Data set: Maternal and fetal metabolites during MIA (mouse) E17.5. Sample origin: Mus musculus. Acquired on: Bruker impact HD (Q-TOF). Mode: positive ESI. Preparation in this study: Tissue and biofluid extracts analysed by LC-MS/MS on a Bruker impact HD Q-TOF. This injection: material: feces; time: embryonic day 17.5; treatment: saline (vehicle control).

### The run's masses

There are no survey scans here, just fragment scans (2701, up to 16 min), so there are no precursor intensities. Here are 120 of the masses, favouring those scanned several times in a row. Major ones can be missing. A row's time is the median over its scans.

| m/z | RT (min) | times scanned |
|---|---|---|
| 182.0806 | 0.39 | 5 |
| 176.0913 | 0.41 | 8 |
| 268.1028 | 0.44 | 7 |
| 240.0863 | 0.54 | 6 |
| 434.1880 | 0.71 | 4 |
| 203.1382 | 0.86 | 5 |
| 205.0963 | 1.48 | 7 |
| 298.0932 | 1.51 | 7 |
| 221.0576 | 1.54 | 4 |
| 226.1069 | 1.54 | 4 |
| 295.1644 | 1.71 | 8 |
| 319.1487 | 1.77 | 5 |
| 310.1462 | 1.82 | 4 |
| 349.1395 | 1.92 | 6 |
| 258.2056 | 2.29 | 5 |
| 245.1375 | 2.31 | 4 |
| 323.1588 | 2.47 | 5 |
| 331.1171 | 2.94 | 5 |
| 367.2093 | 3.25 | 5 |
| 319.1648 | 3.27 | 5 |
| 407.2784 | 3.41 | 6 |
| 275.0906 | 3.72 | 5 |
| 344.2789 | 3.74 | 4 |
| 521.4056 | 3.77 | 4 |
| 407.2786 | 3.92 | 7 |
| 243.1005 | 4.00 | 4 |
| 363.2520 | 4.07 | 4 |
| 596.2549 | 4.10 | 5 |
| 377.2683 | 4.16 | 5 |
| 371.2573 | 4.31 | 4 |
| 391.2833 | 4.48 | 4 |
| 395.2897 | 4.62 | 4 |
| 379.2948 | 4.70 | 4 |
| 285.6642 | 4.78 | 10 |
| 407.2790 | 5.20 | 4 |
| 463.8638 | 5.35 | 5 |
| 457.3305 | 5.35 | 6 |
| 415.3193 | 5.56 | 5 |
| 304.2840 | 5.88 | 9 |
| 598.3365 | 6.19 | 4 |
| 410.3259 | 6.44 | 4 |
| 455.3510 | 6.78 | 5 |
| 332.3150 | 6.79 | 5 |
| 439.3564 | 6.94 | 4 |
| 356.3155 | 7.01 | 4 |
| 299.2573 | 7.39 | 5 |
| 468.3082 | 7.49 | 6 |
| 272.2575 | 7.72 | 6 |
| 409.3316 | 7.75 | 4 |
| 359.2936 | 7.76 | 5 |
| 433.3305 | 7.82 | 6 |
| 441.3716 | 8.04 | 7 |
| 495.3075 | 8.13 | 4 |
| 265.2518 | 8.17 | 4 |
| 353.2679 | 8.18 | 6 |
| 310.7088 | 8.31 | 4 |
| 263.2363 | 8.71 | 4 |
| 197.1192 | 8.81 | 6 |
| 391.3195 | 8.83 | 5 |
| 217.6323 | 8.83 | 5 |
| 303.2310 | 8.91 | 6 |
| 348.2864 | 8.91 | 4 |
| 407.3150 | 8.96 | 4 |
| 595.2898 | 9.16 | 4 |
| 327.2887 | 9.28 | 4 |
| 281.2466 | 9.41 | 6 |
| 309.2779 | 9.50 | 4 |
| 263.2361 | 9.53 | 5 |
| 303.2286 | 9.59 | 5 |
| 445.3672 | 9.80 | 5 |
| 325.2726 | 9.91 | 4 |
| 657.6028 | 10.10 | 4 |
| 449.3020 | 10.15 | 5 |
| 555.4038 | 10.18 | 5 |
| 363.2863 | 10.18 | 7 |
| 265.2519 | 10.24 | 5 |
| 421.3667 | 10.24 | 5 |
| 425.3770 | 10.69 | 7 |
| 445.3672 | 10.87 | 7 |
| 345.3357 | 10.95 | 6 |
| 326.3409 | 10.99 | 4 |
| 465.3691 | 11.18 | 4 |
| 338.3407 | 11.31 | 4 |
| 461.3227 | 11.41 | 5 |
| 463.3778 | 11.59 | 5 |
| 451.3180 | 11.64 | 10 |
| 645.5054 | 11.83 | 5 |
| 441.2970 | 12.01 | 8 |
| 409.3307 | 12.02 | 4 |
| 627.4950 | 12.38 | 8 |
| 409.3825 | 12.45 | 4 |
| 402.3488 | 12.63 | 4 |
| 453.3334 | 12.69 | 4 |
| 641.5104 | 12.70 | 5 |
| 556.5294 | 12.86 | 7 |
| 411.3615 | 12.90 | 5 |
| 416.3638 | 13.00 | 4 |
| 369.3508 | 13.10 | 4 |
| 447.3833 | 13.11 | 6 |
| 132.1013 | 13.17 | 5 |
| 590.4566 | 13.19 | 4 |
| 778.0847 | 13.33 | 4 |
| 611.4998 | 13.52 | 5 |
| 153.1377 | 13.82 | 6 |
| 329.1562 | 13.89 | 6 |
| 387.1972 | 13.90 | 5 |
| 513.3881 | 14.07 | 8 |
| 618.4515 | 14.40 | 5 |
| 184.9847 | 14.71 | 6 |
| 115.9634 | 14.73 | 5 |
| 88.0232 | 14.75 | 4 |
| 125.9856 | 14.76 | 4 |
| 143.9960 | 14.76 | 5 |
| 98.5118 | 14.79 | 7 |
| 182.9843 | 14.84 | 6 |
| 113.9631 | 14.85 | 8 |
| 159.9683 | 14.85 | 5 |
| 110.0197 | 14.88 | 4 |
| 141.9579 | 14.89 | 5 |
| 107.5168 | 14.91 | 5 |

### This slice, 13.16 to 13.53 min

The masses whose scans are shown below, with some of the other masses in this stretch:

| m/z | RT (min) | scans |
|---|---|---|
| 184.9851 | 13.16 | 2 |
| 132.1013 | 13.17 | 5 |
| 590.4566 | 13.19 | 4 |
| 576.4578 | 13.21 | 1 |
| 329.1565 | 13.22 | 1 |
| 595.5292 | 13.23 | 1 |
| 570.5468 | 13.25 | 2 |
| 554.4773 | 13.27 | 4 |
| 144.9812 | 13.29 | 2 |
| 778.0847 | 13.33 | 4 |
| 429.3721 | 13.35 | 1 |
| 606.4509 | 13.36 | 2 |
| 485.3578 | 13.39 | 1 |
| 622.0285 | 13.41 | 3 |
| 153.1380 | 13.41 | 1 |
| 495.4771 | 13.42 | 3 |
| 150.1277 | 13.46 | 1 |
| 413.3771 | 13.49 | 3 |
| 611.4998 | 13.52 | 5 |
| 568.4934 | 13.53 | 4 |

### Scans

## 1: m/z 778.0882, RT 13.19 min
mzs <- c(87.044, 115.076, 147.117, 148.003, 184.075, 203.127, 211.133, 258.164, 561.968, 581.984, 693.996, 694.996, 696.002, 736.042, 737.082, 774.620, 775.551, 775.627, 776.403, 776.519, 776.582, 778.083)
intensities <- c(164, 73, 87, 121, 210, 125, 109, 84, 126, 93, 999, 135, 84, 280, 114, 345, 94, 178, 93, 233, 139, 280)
Neutral losses: C3H6 to 736.042. By mass alone: 147.117 C11H15+, 87.044 C4H7O2+.

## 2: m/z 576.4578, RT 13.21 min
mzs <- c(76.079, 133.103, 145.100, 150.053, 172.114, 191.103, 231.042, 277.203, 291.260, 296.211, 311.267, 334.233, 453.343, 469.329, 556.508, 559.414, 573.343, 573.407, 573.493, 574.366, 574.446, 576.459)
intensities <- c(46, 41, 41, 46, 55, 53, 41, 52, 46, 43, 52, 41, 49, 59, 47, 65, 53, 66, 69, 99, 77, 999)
Best ion formula, uncertain: C33H63NNaO5+. Another ion of the same compound would help confirm this.

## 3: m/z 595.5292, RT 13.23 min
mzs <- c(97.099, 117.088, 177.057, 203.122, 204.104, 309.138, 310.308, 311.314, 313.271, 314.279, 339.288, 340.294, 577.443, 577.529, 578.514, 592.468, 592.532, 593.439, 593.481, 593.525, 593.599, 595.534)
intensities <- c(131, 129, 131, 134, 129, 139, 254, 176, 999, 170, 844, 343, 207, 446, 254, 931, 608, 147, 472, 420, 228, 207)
Best ion formula, uncertain: C37H71O5+.

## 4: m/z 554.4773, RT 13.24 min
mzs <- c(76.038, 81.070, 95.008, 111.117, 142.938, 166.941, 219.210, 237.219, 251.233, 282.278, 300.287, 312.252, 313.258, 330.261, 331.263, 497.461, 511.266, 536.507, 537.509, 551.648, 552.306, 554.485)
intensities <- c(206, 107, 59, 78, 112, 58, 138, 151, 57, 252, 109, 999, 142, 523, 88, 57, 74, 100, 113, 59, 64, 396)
C33H64NO5+; most likely C33H63NO5 as [M+H]+. No structure assigned. Confidence 0.84.
Assigned peaks: 76.038 C2H6NO2+; 81.070 C6H9+; 111.117 C8H15+; 219.210 C16H27+; 237.219 C16H29O+; 282.278 C18H36NO+; 300.287 C18H38NO2+; 312.252 C18H34NO3+; 330.261 C18H36NO4+
Ranked candidates for C33H63NO5 [M+H]+: Topostin B-553, CCCCCCCCCCCCCC(CC(=O)NCC(=O)O)OC(=O)CCCCCCCCCCCC(C)C 0.29; 2-(7-nonadecanoyloxydodecanoylamino)acetic acid, CCCCCCCCCCCCCCCCCCC(=O)OC(CCCCC)CCCCCC(=O)NCC(=O)O 0.04; 2-(9-decanoyloxyhenicosanoylamino)acetic acid, CCCCCCCCCCCCC(CCCCCCCC(=O)NCC(=O)O)OC(=O)CCCCCCCCC 0.04; 2-(9-undecanoyloxyicosanoylamino)acetic acid, CCCCCCCCCCCC(CCCCCCCC(=O)NCC(=O)O)OC(=O)CCCCCCCCCC 0.04; 2-(9-tetradecanoyloxyheptadecanoylamino)acetic acid, CCCCCCCCCCCCCC(=O)OC(CCCCCCCC)CCCCCCCC(=O)NCC(=O)O 0.03; something else 0.56

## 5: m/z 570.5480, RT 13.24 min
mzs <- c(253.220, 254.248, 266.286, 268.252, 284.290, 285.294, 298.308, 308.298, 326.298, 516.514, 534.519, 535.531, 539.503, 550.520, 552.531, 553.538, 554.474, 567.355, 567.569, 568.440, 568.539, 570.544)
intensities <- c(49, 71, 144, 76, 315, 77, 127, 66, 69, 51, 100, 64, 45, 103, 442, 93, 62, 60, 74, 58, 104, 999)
The ion is C35H72NO4+. This scan alone may not settle the call.

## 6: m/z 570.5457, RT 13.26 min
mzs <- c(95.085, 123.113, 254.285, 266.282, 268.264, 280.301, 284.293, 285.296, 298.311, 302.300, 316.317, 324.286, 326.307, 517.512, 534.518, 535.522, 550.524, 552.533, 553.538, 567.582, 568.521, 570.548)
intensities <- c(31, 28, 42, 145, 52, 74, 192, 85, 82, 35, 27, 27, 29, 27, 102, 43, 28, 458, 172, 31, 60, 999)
Neutral losses: H2O to 552.533. Candidate ion formulas, none certain: C35H72NO4+, score 0.95. Top candidate: [M+H]+ of C35H71NO4. Assuming C35H72NO4+: assigned ions: 552.533 C35H70NO3+, 316.317 C19H42NO2+, 284.293 C18H38NO+, 280.301 C19H38N+, 268.264 C17H34NO+, 266.282 C18H36N+, 95.085 C7H11+.

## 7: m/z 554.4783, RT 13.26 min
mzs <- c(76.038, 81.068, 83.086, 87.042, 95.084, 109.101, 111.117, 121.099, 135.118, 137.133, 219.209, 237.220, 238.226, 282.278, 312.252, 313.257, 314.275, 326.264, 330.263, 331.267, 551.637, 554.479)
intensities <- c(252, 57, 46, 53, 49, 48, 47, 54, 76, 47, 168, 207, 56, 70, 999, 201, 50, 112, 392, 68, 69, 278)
C33H64NO5+; most likely C33H63NO5 as [M+H]+. No structure assigned. Confidence 0.96. Class: Carboxylic acids and derivatives.
Assigned peaks: 76.038 C2H6NO2+; 83.086 C6H11+; 109.101 C8H13+; 111.117 C8H15+; 137.133 C10H17+; 219.209 C16H27+; 237.220 C16H29O+; 282.278 C18H36NO+; 312.252 C18H34NO3+; 330.263 C18H36NO4+; 554.479 C33H64NO5+ precursor
Ranked candidates for C33H63NO5 [M+H]+: Topostin B-553, CCCCCCCCCCCCCC(CC(=O)NCC(=O)O)OC(=O)CCCCCCCCCCCC(C)C 0.17; CC(C)CCCCCCCCCCCC(=O)OC(CCCCCCCCCCC(C)C)CC(=O)NCC(=O)O 0.14; something else 0.69

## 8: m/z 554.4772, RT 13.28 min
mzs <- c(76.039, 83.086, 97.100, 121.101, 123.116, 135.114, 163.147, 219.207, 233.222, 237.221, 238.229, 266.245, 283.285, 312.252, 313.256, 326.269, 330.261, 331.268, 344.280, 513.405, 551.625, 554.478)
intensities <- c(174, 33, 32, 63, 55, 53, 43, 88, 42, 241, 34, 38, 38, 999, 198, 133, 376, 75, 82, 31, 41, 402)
C33H64NO5+; most likely C33H63NO5 as [M+H]+. No structure assigned. Confidence 0.97. Class: Carboxylic acids and derivatives.
Assigned peaks: 76.039 C2H6NO2+; 121.101 C9H13+; 123.116 C9H15+; 163.147 C12H19+; 237.221 C16H29O+; 312.252 C18H34NO3+; 326.269 C19H36NO3+; 330.261 C18H36NO4+; 344.280 C19H38NO4+; 554.478 C33H64NO5+ precursor
Ranked candidates for C33H63NO5 [M+H]+: Topostin B-553, CCCCCCCCCCCCCC(CC(=O)NCC(=O)O)OC(=O)CCCCCCCCCCCC(C)C 0.17; CC(C)CCCCCCCCCCCC(=O)OC(CCCCCCCCCCC(C)C)CC(=O)NCC(=O)O 0.14; something else 0.69

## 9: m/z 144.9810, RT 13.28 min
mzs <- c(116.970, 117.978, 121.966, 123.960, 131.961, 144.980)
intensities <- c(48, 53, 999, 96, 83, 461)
Likely inorganic or metal-containing ion. Confidence 0.80.

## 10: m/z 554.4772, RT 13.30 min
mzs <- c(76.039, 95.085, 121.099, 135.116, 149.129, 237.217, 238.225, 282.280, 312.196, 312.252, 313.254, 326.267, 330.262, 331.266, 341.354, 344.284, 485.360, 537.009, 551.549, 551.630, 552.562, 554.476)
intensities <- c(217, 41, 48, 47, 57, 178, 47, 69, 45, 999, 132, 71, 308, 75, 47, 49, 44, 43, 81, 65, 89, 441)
C33H64NO5+; most likely C33H63NO5 as [M+H]+. No structure assigned. This scan alone may not settle the call. Confidence 0.78.
Assigned peaks: 76.039 C2H6NO2+; 95.085 C7H11+; 135.116 C10H15+; 312.252 C18H34NO3+; 326.267 C19H36NO3+; 330.262 C18H36NO4+; 554.476 C33H64NO5+ precursor
Ranked candidates for C33H63NO5 [M+H]+: Topostin B-553, CCCCCCCCCCCCCC(CC(=O)NCC(=O)O)OC(=O)CCCCCCCCCCCC(C)C 0.21; 2-(7-nonadecanoyloxydodecanoylamino)acetic acid, CCCCCCCCCCCCCCCCCCC(=O)OC(CCCCC)CCCCCC(=O)NCC(=O)O 0.03; 2-(9-decanoyloxyhenicosanoylamino)acetic acid, CCCCCCCCCCCCC(CCCCCCCC(=O)NCC(=O)O)OC(=O)CCCCCCCCC 0.03; 2-(9-undecanoyloxyicosanoylamino)acetic acid, CCCCCCCCCCCC(CCCCCCCC(=O)NCC(=O)O)OC(=O)CCCCCCCCCC 0.03; something else 0.70

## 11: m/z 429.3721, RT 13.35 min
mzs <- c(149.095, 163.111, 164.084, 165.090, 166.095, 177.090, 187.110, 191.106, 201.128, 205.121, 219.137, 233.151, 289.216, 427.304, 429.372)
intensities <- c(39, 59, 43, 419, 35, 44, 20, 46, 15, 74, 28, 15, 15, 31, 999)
The ion is C29H49O2+. Confidence 0.99. Class: Prenol lipids.
Assigned peaks: 149.095 C10H13O+; 163.111 C11H15O+; 165.090 C10H13O2+; 177.090 C11H13O2+; 187.110 C13H15O+; 191.106 C12H15O2+; 205.121 C13H17O2+; 219.137 C14H19O2+; 429.372 C29H49O2+ precursor
Ranked candidates: Cc1c(C)c2c(c(C)c1O)C=CC(C)(CCCC(C)CCCC(C)CCCC(C)C)O2 as [M+H]+ 0.12; Tocopherylquinone, CC1=C(C)C(=O)C(CCC(C)(O)CCCC(C)CCCC(C)CCCC(C)C)=C(C)C1=O as [M+H-H2O]+ 0.09; Cc1c(C)c2c(c(C)c1O)CCC(C)(CCCC(C)CCCC(C)CCCC(C)(C)O)O2 as [M+H-H2O]+ 0.04; 13-hydroxy-alpha-tocopherol, Cc1c(C)c2c(c(C)c1O)CCC(C)(CCCC(C)CCCC(C)CCCC(C)CO)O2 as [M+H-H2O]+ 0.03; something else 0.72

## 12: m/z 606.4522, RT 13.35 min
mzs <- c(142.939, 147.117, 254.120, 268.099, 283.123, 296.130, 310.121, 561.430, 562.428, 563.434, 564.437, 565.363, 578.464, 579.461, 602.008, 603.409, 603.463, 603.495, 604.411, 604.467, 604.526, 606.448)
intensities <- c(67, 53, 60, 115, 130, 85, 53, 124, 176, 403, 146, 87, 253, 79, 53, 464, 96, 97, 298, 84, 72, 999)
Neutral losses: CH3NO to 561.430. By mass alone: 147.117 C11H15+.

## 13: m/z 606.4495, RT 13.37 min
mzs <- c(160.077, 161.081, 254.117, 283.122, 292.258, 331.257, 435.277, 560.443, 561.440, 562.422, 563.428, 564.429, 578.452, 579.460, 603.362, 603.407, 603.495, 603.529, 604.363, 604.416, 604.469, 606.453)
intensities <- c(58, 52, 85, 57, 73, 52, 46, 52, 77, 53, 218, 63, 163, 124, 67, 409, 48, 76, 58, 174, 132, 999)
Neutral losses: CO to 578.452, CH2O2 to 560.443.

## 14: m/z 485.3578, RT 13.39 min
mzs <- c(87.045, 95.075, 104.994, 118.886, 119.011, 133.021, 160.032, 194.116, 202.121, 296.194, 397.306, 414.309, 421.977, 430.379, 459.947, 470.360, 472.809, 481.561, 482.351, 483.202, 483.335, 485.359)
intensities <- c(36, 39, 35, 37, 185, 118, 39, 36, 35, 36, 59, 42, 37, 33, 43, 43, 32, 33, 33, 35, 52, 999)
Best ion formula, uncertain: C31H49O4+. May be an in-source fragment.

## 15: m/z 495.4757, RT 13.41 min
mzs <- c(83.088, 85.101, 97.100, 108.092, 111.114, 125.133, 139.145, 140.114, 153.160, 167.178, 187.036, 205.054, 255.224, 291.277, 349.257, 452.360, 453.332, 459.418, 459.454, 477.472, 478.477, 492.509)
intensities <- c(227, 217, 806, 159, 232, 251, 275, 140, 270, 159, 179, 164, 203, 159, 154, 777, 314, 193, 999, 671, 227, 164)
Tentatively the lipid FA 32:1;O (C32H62O3, [M+H]+). Some main peaks are unassigned, so the spectrum may be mixed.

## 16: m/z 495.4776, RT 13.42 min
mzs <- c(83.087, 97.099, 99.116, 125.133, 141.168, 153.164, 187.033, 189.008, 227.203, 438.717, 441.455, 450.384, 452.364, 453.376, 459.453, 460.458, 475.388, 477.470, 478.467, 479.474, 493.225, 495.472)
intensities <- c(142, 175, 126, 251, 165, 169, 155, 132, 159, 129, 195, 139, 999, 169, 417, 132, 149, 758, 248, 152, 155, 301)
Best ion formula, uncertain: C32H63O3+. Some main peaks are unassigned, so the spectrum may be mixed.

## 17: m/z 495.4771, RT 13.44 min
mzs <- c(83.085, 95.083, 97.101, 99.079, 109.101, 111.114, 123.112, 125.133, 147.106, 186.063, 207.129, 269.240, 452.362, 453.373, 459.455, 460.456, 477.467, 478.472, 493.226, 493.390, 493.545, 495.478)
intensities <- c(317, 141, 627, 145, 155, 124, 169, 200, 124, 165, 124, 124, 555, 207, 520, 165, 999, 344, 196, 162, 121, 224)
Best ion formula, uncertain: C32H63O3+. Confidence 0.87. Class: Fatty Acyls.
Assigned peaks: 83.085 C6H11+; 97.101 C7H13+; 99.079 C6H11O+; 109.101 C8H13+; 125.133 C9H17+; 459.455 C32H59O+ (2 H2O lost); 477.467 C32H61O2+ (H2O lost); 495.478 C32H63O3+ precursor

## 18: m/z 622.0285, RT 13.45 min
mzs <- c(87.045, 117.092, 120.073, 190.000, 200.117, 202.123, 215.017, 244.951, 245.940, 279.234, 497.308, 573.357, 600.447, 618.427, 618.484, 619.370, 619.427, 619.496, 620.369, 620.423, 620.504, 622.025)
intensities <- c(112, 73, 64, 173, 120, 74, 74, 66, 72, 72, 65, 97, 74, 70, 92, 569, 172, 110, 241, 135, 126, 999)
By mass alone: 117.092 C6H13O2+, 87.045 C4H7O2+.

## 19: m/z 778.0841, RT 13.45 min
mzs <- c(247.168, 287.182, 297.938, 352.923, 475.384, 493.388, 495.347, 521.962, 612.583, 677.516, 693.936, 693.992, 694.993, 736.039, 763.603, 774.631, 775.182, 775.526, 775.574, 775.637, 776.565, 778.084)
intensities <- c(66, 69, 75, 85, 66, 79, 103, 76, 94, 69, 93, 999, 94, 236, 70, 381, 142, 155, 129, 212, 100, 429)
Neutral losses: C3H6 to 736.039.

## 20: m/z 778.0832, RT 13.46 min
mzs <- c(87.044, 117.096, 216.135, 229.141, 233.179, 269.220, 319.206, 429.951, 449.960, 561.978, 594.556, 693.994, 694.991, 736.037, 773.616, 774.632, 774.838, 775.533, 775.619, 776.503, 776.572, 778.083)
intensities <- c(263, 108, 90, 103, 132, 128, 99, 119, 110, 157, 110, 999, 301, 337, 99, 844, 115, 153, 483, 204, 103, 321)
Neutral losses: C3H6 to 736.037. By mass alone: 87.044 C4H7O2+.

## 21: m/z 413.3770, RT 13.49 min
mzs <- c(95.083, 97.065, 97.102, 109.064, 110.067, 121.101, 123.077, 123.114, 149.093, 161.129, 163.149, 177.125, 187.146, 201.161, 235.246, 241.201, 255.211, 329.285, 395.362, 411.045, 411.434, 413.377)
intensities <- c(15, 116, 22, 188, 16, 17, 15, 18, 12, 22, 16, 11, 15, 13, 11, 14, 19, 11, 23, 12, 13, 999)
C29H49O+; most likely C29H48O as [M+H]+. No structure assigned. Confidence 0.80. Class: Steroids and steroid derivatives.
Assigned peaks: 97.065 C6H9O+; 97.102 C7H13+; 109.064 C7H9O+; 121.101 C9H13+; 255.211 C19H27+ (C10H22O lost); 413.377 C29H49O+ precursor
Ranked candidates for C29H48O [M+H]+: CCC1CC2=CC(=O)CCC2(C)C2CCC3(C)C(C(C)CCCC(C)C)CCC3C12 0.08; CC(C)CCCC(C)C1CCC2C3C(CCC12C)C1(C)CCC(=O)C=C1CC3(C)C 0.08; something else 0.84

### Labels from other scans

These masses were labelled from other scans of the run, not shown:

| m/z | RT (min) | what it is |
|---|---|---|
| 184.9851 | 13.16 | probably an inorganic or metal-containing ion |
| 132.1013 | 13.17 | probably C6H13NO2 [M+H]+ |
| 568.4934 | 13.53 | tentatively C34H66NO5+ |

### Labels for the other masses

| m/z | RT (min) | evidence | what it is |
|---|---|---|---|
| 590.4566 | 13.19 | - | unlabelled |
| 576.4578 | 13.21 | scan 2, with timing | probably [M+Na]+ of the molecule that gives 554.4773 (C33H63NO5) |
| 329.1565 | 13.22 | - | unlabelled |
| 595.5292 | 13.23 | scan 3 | tentatively C37H71O5+ |
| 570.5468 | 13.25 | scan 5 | probably C35H72NO4+ |
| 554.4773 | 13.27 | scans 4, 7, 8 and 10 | probably C33H63NO5 [M+H]+ |
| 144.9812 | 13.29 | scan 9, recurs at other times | probably an inorganic or metal-containing ion (perhaps background, or a peak's tail) |
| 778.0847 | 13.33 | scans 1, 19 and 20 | unlabelled |
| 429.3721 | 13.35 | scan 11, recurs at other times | C29H49O2+ (perhaps background, or a peak's tail) |
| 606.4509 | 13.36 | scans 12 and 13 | unlabelled |
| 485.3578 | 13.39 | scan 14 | tentatively C31H49O4+ |
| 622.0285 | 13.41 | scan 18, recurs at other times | unlabelled (perhaps background, or a peak's tail) |
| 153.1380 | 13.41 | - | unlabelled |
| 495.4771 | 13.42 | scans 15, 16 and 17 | tentatively FA 32:1;O, C32H62O3 [M+H]+ (the spectrum may be mixed) |
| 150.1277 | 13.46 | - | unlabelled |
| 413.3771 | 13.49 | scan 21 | probably C29H48O [M+H]+ |
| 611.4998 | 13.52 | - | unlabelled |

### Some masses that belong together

- At 13.27 min, 2 masses probably come from one molecule, C33H63NO5: 554.4773 [M+H]+ and 576.4578 [M+Na]+.